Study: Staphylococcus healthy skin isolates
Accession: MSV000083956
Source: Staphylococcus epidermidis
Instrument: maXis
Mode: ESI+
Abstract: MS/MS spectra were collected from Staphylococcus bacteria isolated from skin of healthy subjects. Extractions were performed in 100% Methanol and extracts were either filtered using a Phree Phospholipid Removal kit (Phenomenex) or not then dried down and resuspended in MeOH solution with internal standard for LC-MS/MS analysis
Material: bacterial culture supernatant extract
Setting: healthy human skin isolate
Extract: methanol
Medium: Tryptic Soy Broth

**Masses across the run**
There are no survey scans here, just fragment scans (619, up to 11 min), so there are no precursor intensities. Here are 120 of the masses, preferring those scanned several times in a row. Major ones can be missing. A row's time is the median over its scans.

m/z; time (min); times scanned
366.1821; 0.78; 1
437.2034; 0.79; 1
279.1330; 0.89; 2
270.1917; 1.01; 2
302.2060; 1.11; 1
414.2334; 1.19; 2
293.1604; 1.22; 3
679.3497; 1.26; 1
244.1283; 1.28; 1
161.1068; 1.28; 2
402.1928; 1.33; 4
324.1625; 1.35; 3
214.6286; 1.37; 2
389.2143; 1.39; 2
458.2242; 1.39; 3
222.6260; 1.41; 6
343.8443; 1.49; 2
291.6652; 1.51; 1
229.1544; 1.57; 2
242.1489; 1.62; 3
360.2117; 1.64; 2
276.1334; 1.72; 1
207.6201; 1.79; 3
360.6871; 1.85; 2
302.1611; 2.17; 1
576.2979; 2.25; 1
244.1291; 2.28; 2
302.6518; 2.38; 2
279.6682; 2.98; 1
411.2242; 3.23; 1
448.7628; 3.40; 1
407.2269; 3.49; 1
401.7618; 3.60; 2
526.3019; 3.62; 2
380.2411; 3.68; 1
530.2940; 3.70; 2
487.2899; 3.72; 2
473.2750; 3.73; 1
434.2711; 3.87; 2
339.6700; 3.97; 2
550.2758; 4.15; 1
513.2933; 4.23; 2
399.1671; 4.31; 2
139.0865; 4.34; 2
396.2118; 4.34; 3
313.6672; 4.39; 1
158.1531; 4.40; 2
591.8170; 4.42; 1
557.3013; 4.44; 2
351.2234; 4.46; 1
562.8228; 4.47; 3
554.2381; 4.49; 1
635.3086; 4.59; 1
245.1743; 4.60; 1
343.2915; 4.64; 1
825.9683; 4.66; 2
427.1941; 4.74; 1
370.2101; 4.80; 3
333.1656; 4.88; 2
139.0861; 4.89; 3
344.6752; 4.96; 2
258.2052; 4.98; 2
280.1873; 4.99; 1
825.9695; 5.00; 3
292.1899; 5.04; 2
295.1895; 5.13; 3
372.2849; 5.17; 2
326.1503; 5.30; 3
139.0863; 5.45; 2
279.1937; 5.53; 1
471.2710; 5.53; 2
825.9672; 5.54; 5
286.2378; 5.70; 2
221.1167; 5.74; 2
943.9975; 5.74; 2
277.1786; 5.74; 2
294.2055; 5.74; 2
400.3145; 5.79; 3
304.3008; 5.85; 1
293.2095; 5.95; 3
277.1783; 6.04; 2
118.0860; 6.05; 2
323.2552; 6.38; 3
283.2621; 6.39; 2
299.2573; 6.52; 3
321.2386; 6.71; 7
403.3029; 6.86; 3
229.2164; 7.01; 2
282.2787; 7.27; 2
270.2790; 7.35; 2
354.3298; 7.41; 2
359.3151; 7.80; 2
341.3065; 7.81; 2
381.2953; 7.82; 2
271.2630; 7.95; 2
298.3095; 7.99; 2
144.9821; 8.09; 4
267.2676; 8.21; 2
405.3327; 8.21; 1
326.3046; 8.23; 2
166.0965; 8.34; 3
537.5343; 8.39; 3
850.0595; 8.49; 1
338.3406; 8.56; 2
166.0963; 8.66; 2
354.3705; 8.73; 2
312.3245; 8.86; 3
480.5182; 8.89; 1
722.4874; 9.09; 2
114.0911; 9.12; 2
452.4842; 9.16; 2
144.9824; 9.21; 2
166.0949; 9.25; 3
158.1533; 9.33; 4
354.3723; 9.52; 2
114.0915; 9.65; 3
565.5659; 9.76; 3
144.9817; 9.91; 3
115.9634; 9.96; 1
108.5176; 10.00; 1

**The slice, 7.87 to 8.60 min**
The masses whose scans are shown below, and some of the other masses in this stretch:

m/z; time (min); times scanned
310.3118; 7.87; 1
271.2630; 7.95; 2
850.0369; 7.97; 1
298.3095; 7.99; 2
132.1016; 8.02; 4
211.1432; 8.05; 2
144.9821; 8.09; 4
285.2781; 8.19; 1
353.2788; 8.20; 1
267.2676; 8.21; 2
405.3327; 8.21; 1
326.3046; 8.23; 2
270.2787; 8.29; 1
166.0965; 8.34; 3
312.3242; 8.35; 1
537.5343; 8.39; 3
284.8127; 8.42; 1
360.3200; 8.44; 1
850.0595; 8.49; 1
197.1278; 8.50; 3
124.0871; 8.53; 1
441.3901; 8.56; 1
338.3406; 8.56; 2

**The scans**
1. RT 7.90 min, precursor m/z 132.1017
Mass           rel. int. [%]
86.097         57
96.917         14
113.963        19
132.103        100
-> Ion C6H14NO2+, likely [M+H]+ of C6H13NO2; structure open. Likely class: Carboxylic acids and derivatives.
Peaks: 132.103: C6H14NO2+ precursor; 86.097: C5H12N+ (CH2O2 lost)

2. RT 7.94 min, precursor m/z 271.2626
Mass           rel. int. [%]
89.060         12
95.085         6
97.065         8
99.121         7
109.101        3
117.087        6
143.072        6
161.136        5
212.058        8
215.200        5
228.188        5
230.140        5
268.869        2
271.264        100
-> Ion C17H35O2+, likely [M+H]+ of C17H34O2; structure open.

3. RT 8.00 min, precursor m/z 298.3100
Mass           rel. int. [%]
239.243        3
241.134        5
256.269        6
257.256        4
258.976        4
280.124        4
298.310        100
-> Best ion formula, uncertain: C19H40NO+. This scan alone may not settle the call.

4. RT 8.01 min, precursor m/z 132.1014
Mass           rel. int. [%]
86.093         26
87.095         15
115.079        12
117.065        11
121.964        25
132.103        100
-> The ion is C6H14NO2+.

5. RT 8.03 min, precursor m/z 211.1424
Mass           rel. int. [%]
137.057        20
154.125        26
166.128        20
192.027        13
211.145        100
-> Best ion formula, uncertain: C11H19N2O2+. This scan alone may not settle the call.

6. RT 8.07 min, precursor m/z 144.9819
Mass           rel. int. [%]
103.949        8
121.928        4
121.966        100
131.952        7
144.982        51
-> The ion is C5H2N2NaS+. This scan alone may not settle the call. Much of the strong signal is not assigned to this ion.

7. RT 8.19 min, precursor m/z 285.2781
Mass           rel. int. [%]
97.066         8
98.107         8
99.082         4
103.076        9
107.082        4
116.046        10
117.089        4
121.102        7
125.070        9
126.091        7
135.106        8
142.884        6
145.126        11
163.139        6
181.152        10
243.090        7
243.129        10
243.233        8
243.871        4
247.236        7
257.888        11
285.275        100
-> Best ion formula, uncertain: C18H37O2+. This scan alone may not settle the call.

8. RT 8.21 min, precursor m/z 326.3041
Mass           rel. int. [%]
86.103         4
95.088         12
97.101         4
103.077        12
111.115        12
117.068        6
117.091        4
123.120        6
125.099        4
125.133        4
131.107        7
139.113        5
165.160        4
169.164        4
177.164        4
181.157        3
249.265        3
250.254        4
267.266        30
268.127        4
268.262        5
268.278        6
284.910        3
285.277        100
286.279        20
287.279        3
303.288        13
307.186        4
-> The ion is C20H40NO2+. This scan alone may not settle the call.
Peaks: 285.277: C18H37O2+ (C2H3N lost); 268.262: C17H34NO+ (C3H6O lost); 267.266: C18H35O+ (C2H5NO lost); 250.254: C17H32N+ (C3H8O2 lost); 177.164: C13H21+; 139.113: C9H15O+ (C11H25NO lost); 131.107: C7H15O2+ (C13H25N lost); 125.133: C9H17+; 117.091: C6H13O2+; 117.068: C9H9+; 111.115: C8H15+; 103.077: C5H11O2+

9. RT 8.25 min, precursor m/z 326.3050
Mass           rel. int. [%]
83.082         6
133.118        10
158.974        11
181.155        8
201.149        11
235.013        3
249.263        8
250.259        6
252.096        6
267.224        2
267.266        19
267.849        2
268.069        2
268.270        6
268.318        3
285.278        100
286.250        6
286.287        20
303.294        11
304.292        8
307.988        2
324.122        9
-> The ion is C20H40NO2+.
Peaks: 285.278: C18H37O2+ (C2H3N lost); 267.266: C18H35O+ (C2H5NO lost)

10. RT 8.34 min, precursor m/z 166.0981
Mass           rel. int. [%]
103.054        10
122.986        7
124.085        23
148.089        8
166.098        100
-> The ion is C8H12N3O+. This scan alone may not settle the call.

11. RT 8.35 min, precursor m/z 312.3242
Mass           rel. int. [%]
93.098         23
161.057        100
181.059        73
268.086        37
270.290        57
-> Best ion formula, uncertain: C20H42NO+. This scan alone may not settle the call.

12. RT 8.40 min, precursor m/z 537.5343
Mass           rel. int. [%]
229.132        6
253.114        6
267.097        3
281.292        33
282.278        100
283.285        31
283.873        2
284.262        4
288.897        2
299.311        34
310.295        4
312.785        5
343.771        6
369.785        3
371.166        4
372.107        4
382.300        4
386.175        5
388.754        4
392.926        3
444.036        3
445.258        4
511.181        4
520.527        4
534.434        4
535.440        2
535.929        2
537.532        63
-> Tentatively N-[2-(hexadecanoylamino)ethyl]hexadecanamide, CCCCCCCCCCCCCCCC(=O)NCCNC(=O)CCCCCCCCCCCCCCC or a related isomer (C34H68N2O2, [M+H]+). This scan alone may not settle the call.
Peaks: 537.532: C34H69N2O2+ precursor; 282.278: C18H36NO+; 281.292: C18H37N2+

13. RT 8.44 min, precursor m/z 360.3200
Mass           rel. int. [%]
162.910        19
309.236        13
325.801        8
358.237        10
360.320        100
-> Best ion formula, uncertain: C22H43NNaO+. Another ion of the same compound would help confirm this.

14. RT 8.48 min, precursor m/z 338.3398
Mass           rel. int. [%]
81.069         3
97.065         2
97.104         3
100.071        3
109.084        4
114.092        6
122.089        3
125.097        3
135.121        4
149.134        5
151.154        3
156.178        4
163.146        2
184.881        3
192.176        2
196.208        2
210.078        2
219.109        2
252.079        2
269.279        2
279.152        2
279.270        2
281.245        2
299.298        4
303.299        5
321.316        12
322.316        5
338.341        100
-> Best ion formula, uncertain: C22H44NO+.

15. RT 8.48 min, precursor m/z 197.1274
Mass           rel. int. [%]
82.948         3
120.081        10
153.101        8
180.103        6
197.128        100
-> The ion is C10H17N2O2+.
Peaks: 197.128: C10H17N2O2+ precursor; 180.103: C10H14NO2+ (NH3 lost); 153.101: C8H13N2O+ (C2H4O lost); 120.081: C8H10N+ (C2H7NO2 lost)

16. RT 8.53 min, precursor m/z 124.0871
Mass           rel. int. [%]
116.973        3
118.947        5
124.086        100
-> Best ion formula, uncertain: C6H10N3+. This scan alone may not settle the call.

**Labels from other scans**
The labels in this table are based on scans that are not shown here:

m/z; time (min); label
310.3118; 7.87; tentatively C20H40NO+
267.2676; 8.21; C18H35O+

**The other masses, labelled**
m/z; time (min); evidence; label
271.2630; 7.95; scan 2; probably C17H34O2 [M+H]+
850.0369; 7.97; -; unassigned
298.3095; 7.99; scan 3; tentatively C19H40NO+
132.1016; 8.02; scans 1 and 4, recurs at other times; probably C6H13NO2 [M+H]+ (perhaps background, or a peak's tail)
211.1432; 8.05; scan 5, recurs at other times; tentatively C11H19N2O2+ (perhaps background, or a peak's tail)
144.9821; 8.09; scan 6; probably C5H2N2NaS+ (the spectrum may be mixed)
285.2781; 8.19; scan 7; tentatively C18H37O2+
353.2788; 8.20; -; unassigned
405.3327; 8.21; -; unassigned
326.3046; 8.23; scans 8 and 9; probably C20H40NO2+
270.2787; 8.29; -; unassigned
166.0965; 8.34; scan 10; probably C8H12N3O+
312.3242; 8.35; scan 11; tentatively C20H42NO+
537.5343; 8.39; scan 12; tentatively N-[2-(hexadecanoylamino)ethyl]hexadecanamide or an isomer, C34H68N2O2 [M+H]+, usually a lab contaminant
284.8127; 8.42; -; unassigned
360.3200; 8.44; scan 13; tentatively C22H43NNaO+
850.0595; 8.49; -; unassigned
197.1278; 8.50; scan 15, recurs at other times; C10H17N2O2+ (perhaps background, or a peak's tail)
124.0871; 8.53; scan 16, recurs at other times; tentatively C6H10N3+ (perhaps background, or a peak's tail)
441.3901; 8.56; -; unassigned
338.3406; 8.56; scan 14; tentatively C22H44NO+